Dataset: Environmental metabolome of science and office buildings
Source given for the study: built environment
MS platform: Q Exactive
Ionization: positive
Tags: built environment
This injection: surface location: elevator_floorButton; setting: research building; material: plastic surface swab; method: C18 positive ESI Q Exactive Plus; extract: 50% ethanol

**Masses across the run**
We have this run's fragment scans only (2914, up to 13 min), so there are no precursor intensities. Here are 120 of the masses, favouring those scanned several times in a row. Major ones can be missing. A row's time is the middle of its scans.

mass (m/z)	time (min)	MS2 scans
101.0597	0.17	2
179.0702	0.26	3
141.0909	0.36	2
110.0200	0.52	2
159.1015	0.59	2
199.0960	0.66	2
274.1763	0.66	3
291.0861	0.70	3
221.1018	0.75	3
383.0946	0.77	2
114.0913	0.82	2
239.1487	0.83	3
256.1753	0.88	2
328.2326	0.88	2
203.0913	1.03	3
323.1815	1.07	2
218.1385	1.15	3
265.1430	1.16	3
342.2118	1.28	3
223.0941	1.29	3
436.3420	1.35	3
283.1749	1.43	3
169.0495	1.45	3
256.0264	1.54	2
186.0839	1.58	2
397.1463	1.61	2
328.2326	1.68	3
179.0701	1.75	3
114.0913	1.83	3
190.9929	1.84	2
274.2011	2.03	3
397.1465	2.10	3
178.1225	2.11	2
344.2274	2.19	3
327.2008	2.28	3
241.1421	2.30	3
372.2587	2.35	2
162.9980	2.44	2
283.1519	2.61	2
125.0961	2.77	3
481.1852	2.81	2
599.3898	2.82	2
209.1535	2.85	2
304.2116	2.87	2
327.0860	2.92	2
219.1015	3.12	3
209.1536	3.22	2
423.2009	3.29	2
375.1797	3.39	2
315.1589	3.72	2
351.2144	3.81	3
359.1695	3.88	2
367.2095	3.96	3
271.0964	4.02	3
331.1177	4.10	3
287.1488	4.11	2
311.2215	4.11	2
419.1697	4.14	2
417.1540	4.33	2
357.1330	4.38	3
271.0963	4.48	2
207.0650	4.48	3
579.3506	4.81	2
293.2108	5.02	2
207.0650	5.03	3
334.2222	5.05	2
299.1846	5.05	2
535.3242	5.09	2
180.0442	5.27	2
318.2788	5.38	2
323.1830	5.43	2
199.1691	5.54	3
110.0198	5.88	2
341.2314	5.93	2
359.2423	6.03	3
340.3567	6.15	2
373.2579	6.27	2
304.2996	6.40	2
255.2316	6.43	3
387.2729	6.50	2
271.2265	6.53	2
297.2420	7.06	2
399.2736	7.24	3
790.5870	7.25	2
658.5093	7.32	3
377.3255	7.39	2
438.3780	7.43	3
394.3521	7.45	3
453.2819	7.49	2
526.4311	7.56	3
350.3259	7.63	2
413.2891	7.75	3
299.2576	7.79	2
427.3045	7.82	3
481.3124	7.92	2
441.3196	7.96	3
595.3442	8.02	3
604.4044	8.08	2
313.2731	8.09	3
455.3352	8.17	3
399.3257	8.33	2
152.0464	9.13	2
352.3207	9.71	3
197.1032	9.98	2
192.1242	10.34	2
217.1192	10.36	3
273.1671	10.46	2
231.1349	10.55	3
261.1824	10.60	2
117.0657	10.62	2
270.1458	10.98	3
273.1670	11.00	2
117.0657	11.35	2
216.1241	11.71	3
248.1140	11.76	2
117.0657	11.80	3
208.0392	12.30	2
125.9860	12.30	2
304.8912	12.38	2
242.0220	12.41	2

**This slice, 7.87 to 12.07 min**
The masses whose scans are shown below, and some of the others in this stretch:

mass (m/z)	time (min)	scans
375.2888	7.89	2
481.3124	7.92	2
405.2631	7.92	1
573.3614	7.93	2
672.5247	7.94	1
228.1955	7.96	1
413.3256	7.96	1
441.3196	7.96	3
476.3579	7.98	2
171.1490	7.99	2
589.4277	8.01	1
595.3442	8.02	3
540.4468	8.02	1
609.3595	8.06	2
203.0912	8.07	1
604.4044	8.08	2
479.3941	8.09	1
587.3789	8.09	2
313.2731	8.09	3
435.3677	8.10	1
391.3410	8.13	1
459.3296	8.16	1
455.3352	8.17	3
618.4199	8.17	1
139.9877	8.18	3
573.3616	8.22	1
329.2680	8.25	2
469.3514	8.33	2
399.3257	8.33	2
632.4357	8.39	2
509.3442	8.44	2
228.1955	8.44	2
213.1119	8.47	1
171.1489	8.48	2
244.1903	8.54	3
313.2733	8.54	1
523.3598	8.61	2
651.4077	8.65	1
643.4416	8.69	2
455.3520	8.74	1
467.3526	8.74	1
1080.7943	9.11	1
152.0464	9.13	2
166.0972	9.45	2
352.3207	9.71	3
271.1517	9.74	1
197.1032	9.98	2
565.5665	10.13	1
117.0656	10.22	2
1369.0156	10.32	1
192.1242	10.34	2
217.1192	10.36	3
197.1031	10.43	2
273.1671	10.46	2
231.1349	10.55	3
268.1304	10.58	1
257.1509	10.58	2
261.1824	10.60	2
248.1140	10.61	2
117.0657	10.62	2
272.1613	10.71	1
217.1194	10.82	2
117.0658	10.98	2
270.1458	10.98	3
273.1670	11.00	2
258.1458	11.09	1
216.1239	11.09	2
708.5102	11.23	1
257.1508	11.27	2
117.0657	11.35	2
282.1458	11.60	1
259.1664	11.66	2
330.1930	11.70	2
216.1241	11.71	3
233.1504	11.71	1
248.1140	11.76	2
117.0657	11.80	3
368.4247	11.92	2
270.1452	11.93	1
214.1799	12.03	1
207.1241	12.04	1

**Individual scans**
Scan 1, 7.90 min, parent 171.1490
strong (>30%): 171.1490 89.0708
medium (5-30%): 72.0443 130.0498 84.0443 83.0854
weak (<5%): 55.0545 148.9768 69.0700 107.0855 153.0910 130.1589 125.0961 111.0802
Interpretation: Likely formula C9H18N2O ([M+H]+, ion C9H19N2O+).
Candidates for C9H18N2O [M+H]+, with the chance of each:
  3-Cyclohexyl-1,1-dimethylurea, CN(C)C(=O)NC1CCCCC1, p=14%
  none of these, p=86%
Peak assignments:
  m/z 171.1490 C9H19N2O+ precursor
  m/z 107.0855 C8H11+
  m/z 89.0708 C3H9N2O+ (C6H10 lost)
  m/z 84.0443 C4H6NO+ (C5H13N lost)
  m/z 83.0854 C6H11+ (C3H8N2O lost)
  m/z 72.0443 C3H6NO+ (C6H13N lost)
  m/z 69.0700 C5H9+ (C4H10N2O lost)
  m/z 55.0545 C4H7+ (C5H12N2O lost)

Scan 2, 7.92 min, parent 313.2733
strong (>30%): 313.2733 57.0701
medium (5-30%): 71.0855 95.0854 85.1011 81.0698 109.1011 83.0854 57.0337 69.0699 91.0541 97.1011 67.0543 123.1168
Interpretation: Ion formula C19H37O3+; adduct and structure open.
Peak assignments:
  m/z 313.2733 C19H37O3+ precursor
  m/z 123.1168 C9H15+ (C10H22O3 lost)
  m/z 109.1011 C8H13+
  m/z 97.1011 C7H13+
  m/z 95.0854 C7H11+
  m/z 91.0541 C7H7+
  m/z 85.1011 C6H13+
  m/z 83.0854 C6H11+
  m/z 81.0698 C6H9+
  m/z 71.0855 C5H11+
  m/z 69.0699 C5H9+
  m/z 67.0543 C5H7+
  m/z 57.0701 C4H9+
  m/z 57.0337 C3H5O+

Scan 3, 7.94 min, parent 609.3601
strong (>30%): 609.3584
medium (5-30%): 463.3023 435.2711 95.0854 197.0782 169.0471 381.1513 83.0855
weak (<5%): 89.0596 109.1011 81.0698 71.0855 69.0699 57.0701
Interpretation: Best ion formula, uncertain: C31H54NaO10+.
Peak assignments:
  m/z 609.3584 C31H54NaO10+ precursor
  m/z 463.3023 C25H44NaO6+ (C6H10O4 lost)
  m/z 435.2711 C23H40NaO6+ (C8H14O4 lost)
  m/z 381.1513 C17H26NaO8+
  m/z 197.0782 C8H14NaO4+
  m/z 169.0471 C6H10NaO4+
  m/z 109.1011 C8H13+
  m/z 95.0854 C7H11+
  m/z 89.0596 C4H9O2+
  m/z 83.0855 C6H11+
  m/z 81.0698 C6H9+
  m/z 71.0855 C5H11+
  m/z 69.0699 C5H9+
  m/z 57.0701 C4H9+

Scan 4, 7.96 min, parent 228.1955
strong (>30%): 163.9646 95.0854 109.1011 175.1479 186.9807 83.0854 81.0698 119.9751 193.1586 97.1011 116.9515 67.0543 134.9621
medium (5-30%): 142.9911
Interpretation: Ion formula C13H26NO2+; adduct and structure open.
Peak assignments:
  m/z 193.1586 C13H21O+ (H2O + NH3 lost)
  m/z 175.1479 C13H19+ (2 H2O + NH3 lost)
  m/z 109.1011 C8H13+ (C5H13NO2 lost)
  m/z 97.1011 C7H13+ (C6H13NO2 lost)
  m/z 95.0854 C7H11+ (C6H15NO2 lost)
  m/z 83.0854 C6H11+ (C7H15NO2 lost)
  m/z 81.0698 C6H9+ (C7H17NO2 lost)
  m/z 67.0543 C5H7+ (C8H19NO2 lost)

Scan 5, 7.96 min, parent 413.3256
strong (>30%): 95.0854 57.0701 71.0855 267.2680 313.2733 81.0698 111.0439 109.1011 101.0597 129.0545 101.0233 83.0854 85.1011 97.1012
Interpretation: Best ion formula, uncertain: C24H45O5+. Another ion of the same compound would help confirm this.
Peak assignments:
  m/z 313.2733 C19H37O3+ (C5H8O2 lost)
  m/z 267.2680 C18H35O+ (C6H10O4 lost)
  m/z 129.0545 C6H9O3+
  m/z 111.0439 C6H7O2+
  m/z 109.1011 C8H13+
  m/z 101.0597 C5H9O2+
  m/z 101.0233 C4H5O3+
  m/z 97.1012 C7H13+
  m/z 95.0854 C7H11+
  m/z 85.1011 C6H13+
  m/z 83.0854 C6H11+
  m/z 81.0698 C6H9+
  m/z 71.0855 C5H11+
  m/z 57.0701 C4H9+

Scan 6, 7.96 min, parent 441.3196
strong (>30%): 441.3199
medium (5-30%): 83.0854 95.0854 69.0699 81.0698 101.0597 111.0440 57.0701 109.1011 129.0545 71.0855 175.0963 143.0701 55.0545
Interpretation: Best ion formula, uncertain: C23H46NaO6+.
Peak assignments:
  m/z 441.3199 C23H46NaO6+ precursor
  m/z 175.0963 C8H15O4+
  m/z 143.0701 C7H11O3+
  m/z 129.0545 C6H9O3+
  m/z 111.0440 C6H7O2+
  m/z 109.1011 C8H13+
  m/z 101.0597 C5H9O2+
  m/z 95.0854 C7H11+
  m/z 83.0854 C6H11+
  m/z 81.0698 C6H9+
  m/z 71.0855 C5H11+
  m/z 69.0699 C5H9+
  m/z 57.0701 C4H9+
  m/z 55.0545 C4H7+

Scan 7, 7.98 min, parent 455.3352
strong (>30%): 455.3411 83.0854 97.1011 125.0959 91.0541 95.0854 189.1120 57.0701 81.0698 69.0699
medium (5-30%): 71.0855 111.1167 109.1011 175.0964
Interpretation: Tentative formulas, best first: C26H47O6+, score 0.64. If right, neutral C26H46O6, [M+H]+. Under C26H47O6+: fragments: 189.1120 C9H17O4+, 175.0964 C8H15O4+, 125.0959 C8H13O+, 111.1167 C8H15+, 109.1011 C8H13+, 97.1011 C7H13+, 95.0854 C7H11+, 91.0541 C7H7+, 83.0854 C6H11+, 81.0698 C6H9+, 71.0855 C5H11+, 69.0699 C5H9+, 57.0701 C4H9+. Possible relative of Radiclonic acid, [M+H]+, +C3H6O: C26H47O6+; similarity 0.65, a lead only.

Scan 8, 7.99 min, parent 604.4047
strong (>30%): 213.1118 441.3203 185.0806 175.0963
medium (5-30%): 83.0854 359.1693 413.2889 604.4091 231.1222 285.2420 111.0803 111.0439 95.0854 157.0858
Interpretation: Best ion formula, uncertain: C31H58NO10+.
Peak assignments:
  m/z 604.4091 C31H58NO10+ precursor
  m/z 441.3203 C25H45O6+ (C6H13NO4 lost)
  m/z 413.2889 C23H41O6+ (C8H17NO4 lost)
  m/z 359.1693 C17H27O8+
  m/z 285.2420 C17H33O3+
  m/z 231.1222 C11H19O5+
  m/z 213.1118 C11H17O4+
  m/z 185.0806 C9H13O4+
  m/z 175.0963 C8H15O4+
  m/z 157.0858 C8H13O3+
  m/z 111.0803 C7H11O+
  m/z 111.0439 C6H7O2+
  m/z 95.0854 C7H11+
  m/z 83.0854 C6H11+

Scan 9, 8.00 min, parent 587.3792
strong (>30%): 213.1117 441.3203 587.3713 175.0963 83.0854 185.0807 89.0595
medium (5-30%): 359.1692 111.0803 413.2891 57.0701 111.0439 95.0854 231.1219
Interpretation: Best ion formula, uncertain: C31H55O10+.
Peak assignments:
  m/z 441.3203 C25H45O6+ (C6H10O4 lost)
  m/z 413.2891 C23H41O6+ (C8H14O4 lost)
  m/z 359.1692 C17H27O8+
  m/z 231.1219 C11H19O5+
  m/z 213.1117 C11H17O4+
  m/z 185.0807 C9H13O4+
  m/z 175.0963 C8H15O4+
  m/z 111.0803 C7H11O+
  m/z 111.0439 C6H7O2+
  m/z 95.0854 C7H11+
  m/z 89.0595 C4H9O2+
  m/z 83.0854 C6H11+
  m/z 57.0701 C4H9+

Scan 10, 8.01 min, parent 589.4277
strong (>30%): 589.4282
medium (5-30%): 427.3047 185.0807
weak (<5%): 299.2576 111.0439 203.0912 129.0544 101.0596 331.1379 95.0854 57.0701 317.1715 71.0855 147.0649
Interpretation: Likely formula C30H62O9 ([M+Na]+, ion C30H62NaO9+). Likely class: Organooxygen compounds. Another ion of the same compound would help confirm this.
Peak assignments:
  m/z 589.4282 C30H62NaO9+ precursor
  m/z 299.2576 C18H35O3+
  m/z 203.0912 C9H15O5+
  m/z 185.0807 C9H13O4+
  m/z 147.0649 C6H11O4+
  m/z 129.0544 C6H9O3+
  m/z 111.0439 C6H7O2+
  m/z 101.0596 C5H9O2+
  m/z 95.0854 C7H11+
  m/z 71.0855 C5H11+
  m/z 57.0701 C4H9+

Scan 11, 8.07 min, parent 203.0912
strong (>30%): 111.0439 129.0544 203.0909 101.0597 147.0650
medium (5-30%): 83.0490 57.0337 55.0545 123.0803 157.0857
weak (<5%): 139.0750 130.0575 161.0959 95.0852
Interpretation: Ion formula C9H15O5+; adduct and structure open.
Peak assignments:
  m/z 203.0909 C9H15O5+ precursor
  m/z 157.0857 C8H13O3+ (CH2O2 lost)
  m/z 147.0650 C6H11O4+ (C3H4O lost)
  m/z 139.0750 C8H11O2+ (CH2O2 + H2O lost)
  m/z 129.0544 C6H9O3+ (C3H6O2 lost)
  m/z 123.0803 C8H11O+ (CH4O4 lost)
  m/z 111.0439 C6H7O2+ (C3H8O3 lost)
  m/z 101.0597 C5H9O2+ (C4H6O3 lost)
  m/z 95.0852 C7H11+ (C2H4O5 lost)
  m/z 83.0490 C5H7O+ (C4H8O4 lost)
  m/z 57.0337 C3H5O+ (C6H10O4 lost)
  m/z 55.0545 C4H7+ (C5H8O5 lost)

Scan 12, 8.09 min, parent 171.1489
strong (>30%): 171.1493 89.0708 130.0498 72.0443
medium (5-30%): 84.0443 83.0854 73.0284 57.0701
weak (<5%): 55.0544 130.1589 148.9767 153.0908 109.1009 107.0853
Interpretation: Tentatively 3-Cyclohexyl-1,1-dimethylurea, CN(C)C(=O)NC1CCCCC1 or a related isomer (C9H18N2O, [M+H]+).
Candidates for C9H18N2O [M+H]+, with the chance of each:
  3-Cyclohexyl-1,1-dimethylurea, CN(C)C(=O)NC1CCCCC1, p=26%
  none of these, p=74%
Peak assignments:
  m/z 171.1493 C9H19N2O+ precursor
  m/z 89.0708 C3H9N2O+ (C6H10 lost)
  m/z 84.0443 C4H6NO+ (C5H13N lost)
  m/z 83.0854 C6H11+ (C3H8N2O lost)
  m/z 72.0443 C3H6NO+ (C6H13N lost)
  m/z 57.0701 C4H9+ (C5H10N2O lost)
  m/z 55.0544 C4H7+ (C5H12N2O lost)

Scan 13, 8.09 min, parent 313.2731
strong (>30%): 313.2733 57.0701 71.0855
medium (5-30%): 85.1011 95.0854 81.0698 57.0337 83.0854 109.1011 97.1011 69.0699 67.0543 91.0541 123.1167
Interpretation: Ion formula C19H37O3+; adduct and structure open. May be an in-source fragment.
Peak assignments:
  m/z 313.2733 C19H37O3+ precursor
  m/z 123.1167 C9H15+ (C10H22O3 lost)
  m/z 109.1011 C8H13+
  m/z 97.1011 C7H13+
  m/z 95.0854 C7H11+
  m/z 91.0541 C7H7+
  m/z 85.1011 C6H13+
  m/z 83.0854 C6H11+
  m/z 81.0698 C6H9+
  m/z 71.0855 C5H11+
  m/z 69.0699 C5H9+
  m/z 67.0543 C5H7+
  m/z 57.0701 C4H9+
  m/z 57.0337 C3H5O+

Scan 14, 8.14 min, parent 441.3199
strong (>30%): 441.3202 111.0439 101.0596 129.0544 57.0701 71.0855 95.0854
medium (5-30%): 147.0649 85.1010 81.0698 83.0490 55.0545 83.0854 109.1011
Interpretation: Best ion formula, uncertain: C25H45O6+. May be an in-source fragment.
Peak assignments:
  m/z 441.3202 C25H45O6+ precursor
  m/z 147.0649 C6H11O4+
  m/z 129.0544 C6H9O3+
  m/z 111.0439 C6H7O2+
  m/z 109.1011 C8H13+
  m/z 101.0596 C5H9O2+
  m/z 95.0854 C7H11+
  m/z 85.1010 C6H13+
  m/z 83.0854 C6H11+
  m/z 83.0490 C5H7O+
  m/z 81.0698 C6H9+
  m/z 71.0855 C5H11+
  m/z 57.0701 C4H9+
  m/z 55.0545 C4H7+

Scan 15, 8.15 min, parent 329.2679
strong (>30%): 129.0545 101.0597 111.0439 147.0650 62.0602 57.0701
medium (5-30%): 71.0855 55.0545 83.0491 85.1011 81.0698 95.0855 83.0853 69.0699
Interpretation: Likely formula C19H36O4 ([M+H]+, ion C19H37O4+).
Peak assignments:
  m/z 147.0650 C6H11O4+ (C13H26 lost)
  m/z 129.0545 C6H9O3+
  m/z 111.0439 C6H7O2+
  m/z 101.0597 C5H9O2+
  m/z 95.0855 C7H11+
  m/z 85.1011 C6H13+
  m/z 83.0853 C6H11+
  m/z 83.0491 C5H7O+
  m/z 81.0698 C6H9+
  m/z 71.0855 C5H11+
  m/z 69.0699 C5H9+
  m/z 57.0701 C4H9+
  m/z 55.0545 C4H7+

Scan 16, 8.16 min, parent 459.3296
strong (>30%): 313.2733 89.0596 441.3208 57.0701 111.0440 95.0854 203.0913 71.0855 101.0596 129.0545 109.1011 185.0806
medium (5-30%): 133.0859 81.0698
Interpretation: Tentative formulas, best first: C25H47O7+, score 0.89. If right, neutral C25H46O7, [M+H]+. Under C25H47O7+: fragment formulas: 441.3208 C25H45O6+, 313.2733 C19H37O3+, 203.0913 C9H15O5+, 185.0806 C9H13O4+, 129.0545 C6H9O3+, 111.0440 C6H7O2+, 109.1011 C8H13+, 101.0596 C5H9O2+, 95.0854 C7H11+, 81.0698 C6H9+, 71.0855 C5H11+, 57.0701 C4H9+.

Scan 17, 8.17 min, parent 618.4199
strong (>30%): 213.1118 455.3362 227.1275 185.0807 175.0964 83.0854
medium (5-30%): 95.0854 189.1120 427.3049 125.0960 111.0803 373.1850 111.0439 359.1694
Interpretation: Tentative formulas, best first: C32H60NO10+, score 0.73. If right, neutral C32H56O10, [M+NH4]+. Under C32H60NO10+: assigned ions: 455.3362 C26H47O6+, 427.3049 C24H43O6+, 373.1850 C18H29O8+, 359.1694 C17H27O8+, 227.1275 C12H19O4+, 213.1118 C11H17O4+, 189.1120 C9H17O4+, 185.0807 C9H13O4+, 175.0964 C8H15O4+, 125.0960 C8H13O+, 111.0803 C7H11O+, 111.0439 C6H7O2+, 95.0854 C7H11+, 83.0854 C6H11+.

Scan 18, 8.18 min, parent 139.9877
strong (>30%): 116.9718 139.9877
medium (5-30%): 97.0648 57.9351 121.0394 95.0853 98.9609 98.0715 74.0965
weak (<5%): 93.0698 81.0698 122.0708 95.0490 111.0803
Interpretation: Likely inorganic or metal-containing ion. A better scan would help confirm this.

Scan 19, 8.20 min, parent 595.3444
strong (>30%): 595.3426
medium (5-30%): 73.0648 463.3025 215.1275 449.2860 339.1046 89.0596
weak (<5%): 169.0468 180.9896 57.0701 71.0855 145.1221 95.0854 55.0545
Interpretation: Best ion formula, uncertain: C30H52NaO10+.
Peak assignments:
  m/z 595.3426 C30H52NaO10+ precursor
  m/z 463.3025 C25H44NaO6+ (C5H8O4 lost)
  m/z 449.2860 C24H42NaO6+ (C6H10O4 lost)
  m/z 339.1046 C14H20NaO8+
  m/z 215.1275 C11H19O4+
  m/z 169.0468 C6H10NaO4+
  m/z 145.1221 C8H17O2+
  m/z 95.0854 C7H11+
  m/z 89.0596 C4H9O2+
  m/z 73.0648 C4H9O+
  m/z 71.0855 C5H11+
  m/z 57.0701 C4H9+
  m/z 55.0545 C4H7+

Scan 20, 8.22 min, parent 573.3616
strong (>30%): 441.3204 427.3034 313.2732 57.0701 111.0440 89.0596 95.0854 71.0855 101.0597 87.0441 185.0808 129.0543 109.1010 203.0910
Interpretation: Best ion formula, uncertain: C30H53O10+.
Peak assignments:
  m/z 441.3204 C25H45O6+ (C5H8O4 lost)
  m/z 313.2732 C19H37O3+
  m/z 203.0910 C9H15O5+
  m/z 185.0808 C9H13O4+
  m/z 129.0543 C6H9O3+
  m/z 111.0440 C6H7O2+
  m/z 109.1010 C8H13+
  m/z 101.0597 C5H9O2+
  m/z 95.0854 C7H11+
  m/z 89.0596 C4H9O2+
  m/z 87.0441 C4H7O2+
  m/z 71.0855 C5H11+
  m/z 57.0701 C4H9+

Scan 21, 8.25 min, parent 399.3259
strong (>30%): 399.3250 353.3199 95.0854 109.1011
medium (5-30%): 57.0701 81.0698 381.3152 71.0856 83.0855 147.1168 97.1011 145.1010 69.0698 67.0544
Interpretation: Ion formula C27H43O2+; adduct and structure open.
Peak assignments:
  m/z 399.3250 C27H43O2+ precursor
  m/z 381.3152 C27H41O+ (H2O lost)
  m/z 353.3199 C26H41+ (CH2O2 lost)
  m/z 147.1168 C11H15+
  m/z 145.1010 C11H13+
  m/z 109.1011 C8H13+
  m/z 97.1011 C7H13+
  m/z 95.0854 C7H11+
  m/z 83.0855 C6H11+
  m/z 81.0698 C6H9+
  m/z 71.0856 C5H11+
  m/z 69.0698 C5H9+
  m/z 67.0544 C5H7+
  m/z 57.0701 C4H9+

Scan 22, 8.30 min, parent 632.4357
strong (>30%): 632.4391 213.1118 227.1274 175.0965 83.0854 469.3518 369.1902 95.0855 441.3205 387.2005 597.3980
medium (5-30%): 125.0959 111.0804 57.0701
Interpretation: Best ion formula, uncertain: C33H62NO10+.
Peak assignments:
  m/z 632.4391 C33H62NO10+ precursor
  m/z 597.3980 C33H57O9+ (H2O + NH3 lost)
  m/z 469.3518 C27H49O6+ (C6H13NO4 lost)
  m/z 441.3205 C25H45O6+ (C8H17NO4 lost)
  m/z 387.2005 C19H31O8+
  m/z 227.1274 C12H19O4+
  m/z 213.1118 C11H17O4+
  m/z 175.0965 C8H15O4+
  m/z 125.0959 C8H13O+
  m/z 111.0804 C7H11O+
  m/z 95.0855 C7H11+
  m/z 83.0854 C6H11+
  m/z 57.0701 C4H9+

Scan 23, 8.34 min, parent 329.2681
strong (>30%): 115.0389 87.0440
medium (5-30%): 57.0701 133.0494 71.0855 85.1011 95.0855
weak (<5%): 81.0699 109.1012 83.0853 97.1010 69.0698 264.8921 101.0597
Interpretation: Likely formula C19H36O4 ([M+H]+, ion C19H37O4+).
Peak assignments:
  m/z 133.0494 C5H9O4+ (C14H28 lost)
  m/z 115.0389 C5H7O3+
  m/z 109.1012 C8H13+
  m/z 95.0855 C7H11+
  m/z 87.0440 C4H7O2+
  m/z 85.1011 C6H13+
  m/z 81.0699 C6H9+
  m/z 71.0855 C5H11+
  m/z 57.0701 C4H9+

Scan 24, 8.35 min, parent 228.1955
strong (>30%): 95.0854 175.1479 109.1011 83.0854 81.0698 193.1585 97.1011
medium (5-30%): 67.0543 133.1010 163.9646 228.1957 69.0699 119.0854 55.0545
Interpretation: Ion formula C13H26NO2+; adduct and structure open.
Peak assignments:
  m/z 228.1957 C13H26NO2+ precursor
  m/z 193.1585 C13H21O+ (H2O + NH3 lost)
  m/z 175.1479 C13H19+ (2 H2O + NH3 lost)
  m/z 133.1010 C10H13+
  m/z 119.0854 C9H11+
  m/z 109.1011 C8H13+ (C5H13NO2 lost)
  m/z 97.1011 C7H13+ (C6H13NO2 lost)
  m/z 95.0854 C7H11+ (C6H15NO2 lost)
  m/z 83.0854 C6H11+ (C7H15NO2 lost)
  m/z 81.0698 C6H9+ (C7H17NO2 lost)
  m/z 69.0699 C5H9+ (C8H17NO2 lost)
  m/z 67.0543 C5H7+ (C8H19NO2 lost)
  m/z 55.0545 C4H7+ (C9H19NO2 lost)

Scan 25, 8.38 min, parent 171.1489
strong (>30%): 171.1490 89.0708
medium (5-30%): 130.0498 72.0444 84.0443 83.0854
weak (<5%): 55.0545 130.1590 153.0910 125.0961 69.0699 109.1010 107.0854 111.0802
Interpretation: Likely formula C9H18N2O ([M+H]+, ion C9H19N2O+).
Candidates for C9H18N2O [M+H]+, with the chance of each:
  3-Cyclohexyl-1,1-dimethylurea, CN(C)C(=O)NC1CCCCC1, p=14%
  none of these, p=86%
Peak assignments:
  m/z 171.1490 C9H19N2O+ precursor
  m/z 89.0708 C3H9N2O+ (C6H10 lost)
  m/z 84.0443 C4H6NO+ (C5H13N lost)
  m/z 83.0854 C6H11+ (C3H8N2O lost)
  m/z 72.0444 C3H6NO+ (C6H13N lost)
  m/z 55.0545 C4H7+ (C5H12N2O lost)

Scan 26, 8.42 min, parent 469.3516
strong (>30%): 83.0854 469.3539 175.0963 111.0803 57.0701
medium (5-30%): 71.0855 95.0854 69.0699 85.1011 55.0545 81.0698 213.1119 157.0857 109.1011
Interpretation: Best ion formula, uncertain: C27H49O6+.
Peak assignments:
  m/z 469.3539 C27H49O6+ precursor
  m/z 213.1119 C11H17O4+
  m/z 175.0963 C8H15O4+
  m/z 157.0857 C8H13O3+
  m/z 111.0803 C7H11O+
  m/z 109.1011 C8H13+
  m/z 95.0854 C7H11+
  m/z 85.1011 C6H13+
  m/z 83.0854 C6H11+
  m/z 81.0698 C6H9+
  m/z 71.0855 C5H11+
  m/z 69.0699 C5H9+
  m/z 57.0701 C4H9+
  m/z 55.0545 C4H7+

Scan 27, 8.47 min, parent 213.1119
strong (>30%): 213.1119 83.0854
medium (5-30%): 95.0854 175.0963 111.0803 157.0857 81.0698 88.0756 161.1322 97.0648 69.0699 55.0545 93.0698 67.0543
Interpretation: Ion formula C11H17O4+; adduct and structure open.
Peak assignments:
  m/z 213.1119 C11H17O4+ precursor
  m/z 175.0963 C8H15O4+ (C3H2 lost)
  m/z 157.0857 C8H13O3+ (C3H4O lost)
  m/z 111.0803 C7H11O+ (C4H6O3 lost)
  m/z 97.0648 C6H9O+ (C5H8O3 lost)
  m/z 95.0854 C7H11+ (C4H6O4 lost)
  m/z 93.0698 C7H9+ (C4H8O4 lost)
  m/z 83.0854 C6H11+ (C5H6O4 lost)
  m/z 81.0698 C6H9+ (C5H8O4 lost)
  m/z 69.0699 C5H9+ (C6H8O4 lost)
  m/z 67.0543 C5H7+ (C6H10O4 lost)
  m/z 55.0545 C4H7+ (C7H10O4 lost)

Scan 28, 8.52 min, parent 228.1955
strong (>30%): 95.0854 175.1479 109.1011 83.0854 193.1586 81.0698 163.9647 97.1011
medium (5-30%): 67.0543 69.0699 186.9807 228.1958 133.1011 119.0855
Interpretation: Ion formula C13H26NO2+; adduct and structure open.
Peak assignments:
  m/z 228.1958 C13H26NO2+ precursor
  m/z 193.1586 C13H21O+ (H2O + NH3 lost)
  m/z 175.1479 C13H19+ (2 H2O + NH3 lost)
  m/z 133.1011 C10H13+
  m/z 119.0855 C9H11+
  m/z 109.1011 C8H13+ (C5H13NO2 lost)
  m/z 97.1011 C7H13+ (C6H13NO2 lost)
  m/z 95.0854 C7H11+ (C6H15NO2 lost)
  m/z 83.0854 C6H11+ (C7H15NO2 lost)
  m/z 81.0698 C6H9+ (C7H17NO2 lost)
  m/z 69.0699 C5H9+ (C8H17NO2 lost)
  m/z 67.0543 C5H7+ (C8H19NO2 lost)

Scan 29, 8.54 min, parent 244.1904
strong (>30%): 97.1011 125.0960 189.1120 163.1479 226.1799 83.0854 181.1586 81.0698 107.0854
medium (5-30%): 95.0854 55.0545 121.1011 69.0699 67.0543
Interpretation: Ion formula C13H26NO3+; adduct and structure open.
Peak assignments:
  m/z 226.1799 C13H24NO2+ (H2O lost)
  m/z 181.1586 C12H21O+ (CH5NO2 lost)
  m/z 163.1479 C12H19+
  m/z 125.0960 C8H13O+ (C5H13NO2 lost)
  m/z 121.1011 C9H13+
  m/z 107.0854 C8H11+
  m/z 97.1011 C7H13+ (C6H13NO3 lost)
  m/z 95.0854 C7H11+ (C6H15NO3 lost)
  m/z 83.0854 C6H11+ (C7H15NO3 lost)
  m/z 81.0698 C6H9+ (C7H17NO3 lost)
  m/z 69.0699 C5H9+ (C8H17NO3 lost)
  m/z 67.0543 C5H7+ (C8H19NO3 lost)
  m/z 55.0545 C4H7+ (C9H19NO3 lost)

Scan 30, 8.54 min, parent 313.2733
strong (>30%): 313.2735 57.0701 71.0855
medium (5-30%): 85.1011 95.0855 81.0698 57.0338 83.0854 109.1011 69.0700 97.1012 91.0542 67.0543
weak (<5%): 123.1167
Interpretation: Ion formula C19H37O3+; adduct and structure open. Likely class: Glycerolipids.
Peak assignments:
  m/z 313.2735 C19H37O3+ precursor
  m/z 123.1167 C9H15+ (C10H22O3 lost)
  m/z 109.1011 C8H13+
  m/z 97.1012 C7H13+
  m/z 95.0855 C7H11+
  m/z 91.0542 C7H7+
  m/z 85.1011 C6H13+
  m/z 83.0854 C6H11+
  m/z 81.0698 C6H9+
  m/z 71.0855 C5H11+
  m/z 69.0700 C5H9+
  m/z 67.0543 C5H7+
  m/z 57.0701 C4H9+
  m/z 57.0338 C3H5O+

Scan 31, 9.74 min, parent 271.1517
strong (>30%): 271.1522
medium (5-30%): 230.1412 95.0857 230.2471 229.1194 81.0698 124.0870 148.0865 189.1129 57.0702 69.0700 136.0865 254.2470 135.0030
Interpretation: By mass alone: 148.0865 C8H10N3+, 136.0865 C7H10N3+, 124.0870 C6H10N3+, 95.0857 C7H11+, 81.0698 C6H9+, 69.0700 C5H9+, 57.0702 C4H9+.

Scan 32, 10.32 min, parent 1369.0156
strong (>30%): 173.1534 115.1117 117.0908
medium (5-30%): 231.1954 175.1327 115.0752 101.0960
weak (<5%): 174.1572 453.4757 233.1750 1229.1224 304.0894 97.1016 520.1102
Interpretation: By mass alone: 173.1534 C10H21O2+, 117.0908 C6H13O2+, 115.1117 C7H15O+, 115.0752 C6H11O2+, 101.0960 C6H13O+.

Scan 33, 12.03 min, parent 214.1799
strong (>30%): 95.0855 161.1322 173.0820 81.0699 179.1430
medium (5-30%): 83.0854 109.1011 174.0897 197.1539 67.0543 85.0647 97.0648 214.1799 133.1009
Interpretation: Likely formula C12H20O2 ([M+NH4]+, ion C12H24NO2+).
Peak assignments:
  m/z 214.1799 C12H24NO2+ precursor
  m/z 197.1539 C12H21O2+ (NH3 lost)
  m/z 179.1430 C12H19O+ (H2O + NH3 lost)
  m/z 161.1322 C12H17+ (2 H2O + NH3 lost)
  m/z 133.1009 C10H13+
  m/z 109.1011 C8H13+ (C4H11NO2 lost)
  m/z 97.0648 C6H9O+ (C6H15NO lost)
  m/z 95.0855 C7H11+ (C5H13NO2 lost)
  m/z 85.0647 C5H9O+ (C7H15NO lost)
  m/z 83.0854 C6H11+ (C6H13NO2 lost)
  m/z 81.0699 C6H9+ (C6H15NO2 lost)
  m/z 67.0543 C5H7+ (C7H17NO2 lost)

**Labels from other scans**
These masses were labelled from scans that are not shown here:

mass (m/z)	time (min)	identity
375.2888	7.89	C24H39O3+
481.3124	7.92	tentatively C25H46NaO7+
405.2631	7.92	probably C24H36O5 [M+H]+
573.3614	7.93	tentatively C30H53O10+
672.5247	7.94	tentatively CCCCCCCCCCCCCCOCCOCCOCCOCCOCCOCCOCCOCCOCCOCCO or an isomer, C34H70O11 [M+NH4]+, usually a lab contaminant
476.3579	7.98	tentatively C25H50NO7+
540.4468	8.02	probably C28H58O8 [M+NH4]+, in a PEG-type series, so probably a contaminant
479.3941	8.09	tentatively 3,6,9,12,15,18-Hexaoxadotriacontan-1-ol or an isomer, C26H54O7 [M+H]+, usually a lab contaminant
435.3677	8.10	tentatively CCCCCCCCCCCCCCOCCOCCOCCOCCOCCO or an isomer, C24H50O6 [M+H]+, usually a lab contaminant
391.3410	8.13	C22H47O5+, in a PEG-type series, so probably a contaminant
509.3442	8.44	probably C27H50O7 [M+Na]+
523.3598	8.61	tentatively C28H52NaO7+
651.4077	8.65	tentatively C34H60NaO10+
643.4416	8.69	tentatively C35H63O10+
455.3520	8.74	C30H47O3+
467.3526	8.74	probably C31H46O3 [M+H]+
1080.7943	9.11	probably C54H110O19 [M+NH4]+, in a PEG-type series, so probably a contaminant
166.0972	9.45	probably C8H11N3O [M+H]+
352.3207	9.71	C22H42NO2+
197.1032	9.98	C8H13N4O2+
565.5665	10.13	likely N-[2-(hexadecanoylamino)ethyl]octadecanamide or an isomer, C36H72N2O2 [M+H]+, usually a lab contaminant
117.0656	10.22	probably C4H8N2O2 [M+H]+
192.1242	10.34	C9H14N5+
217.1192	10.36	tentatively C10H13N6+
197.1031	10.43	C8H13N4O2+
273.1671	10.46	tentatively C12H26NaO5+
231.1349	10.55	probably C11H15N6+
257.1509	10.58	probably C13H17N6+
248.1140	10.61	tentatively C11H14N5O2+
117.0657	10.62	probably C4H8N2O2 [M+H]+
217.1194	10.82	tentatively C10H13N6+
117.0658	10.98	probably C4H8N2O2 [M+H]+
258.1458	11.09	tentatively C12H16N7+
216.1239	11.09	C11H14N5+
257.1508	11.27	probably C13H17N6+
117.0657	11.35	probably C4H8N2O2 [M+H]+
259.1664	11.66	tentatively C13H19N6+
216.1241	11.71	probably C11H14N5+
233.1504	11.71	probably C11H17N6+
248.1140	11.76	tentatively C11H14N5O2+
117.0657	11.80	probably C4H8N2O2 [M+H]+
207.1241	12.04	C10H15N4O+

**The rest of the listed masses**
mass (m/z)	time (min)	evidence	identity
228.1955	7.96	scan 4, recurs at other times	C13H26NO2+ (perhaps background, or a peak's tail)
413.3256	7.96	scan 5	tentatively C24H45O5+
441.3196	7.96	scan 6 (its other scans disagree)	tentatively C23H46NaO6+
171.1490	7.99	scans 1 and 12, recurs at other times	tentatively 3-Cyclohexyl-1,1-dimethylurea or an isomer, C9H18N2O [M+H]+ (perhaps background, or a peak's tail)
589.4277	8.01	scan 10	probably C30H62O9 [M+Na]+
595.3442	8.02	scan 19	tentatively C30H52NaO10+
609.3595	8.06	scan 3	tentatively C31H54NaO10+
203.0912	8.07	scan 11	C9H15O5+
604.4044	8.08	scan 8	tentatively C31H58NO10+
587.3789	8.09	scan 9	tentatively C31H55O10+
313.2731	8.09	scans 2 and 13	C19H37O3+
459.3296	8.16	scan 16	no label
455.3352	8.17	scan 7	no label
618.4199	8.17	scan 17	no label
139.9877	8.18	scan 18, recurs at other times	probably an inorganic or metal-containing ion (perhaps background, or a peak's tail)
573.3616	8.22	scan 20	tentatively C30H53O10+
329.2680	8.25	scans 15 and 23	probably C19H36O4 [M+H]+
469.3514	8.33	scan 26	tentatively C27H49O6+
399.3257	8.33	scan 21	C27H43O2+
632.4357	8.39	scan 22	tentatively C33H62NO10+
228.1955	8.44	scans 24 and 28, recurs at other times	C13H26NO2+ (perhaps background, or a peak's tail)
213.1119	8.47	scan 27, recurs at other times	C11H17O4+ (perhaps background, or a peak's tail)
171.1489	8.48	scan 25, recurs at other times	probably C9H18N2O [M+H]+ (perhaps background, or a peak's tail)
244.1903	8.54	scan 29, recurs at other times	C13H26NO3+ (perhaps background, or a peak's tail)
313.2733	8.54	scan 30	C19H37O3+
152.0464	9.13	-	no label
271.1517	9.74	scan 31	no label
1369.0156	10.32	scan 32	no label
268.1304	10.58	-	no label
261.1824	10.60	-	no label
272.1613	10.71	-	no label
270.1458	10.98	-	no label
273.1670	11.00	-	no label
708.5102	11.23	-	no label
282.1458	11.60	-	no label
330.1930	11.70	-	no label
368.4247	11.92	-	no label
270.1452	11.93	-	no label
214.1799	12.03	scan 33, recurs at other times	probably C12H20O2 [M+NH4]+ (perhaps background, or a peak's tail)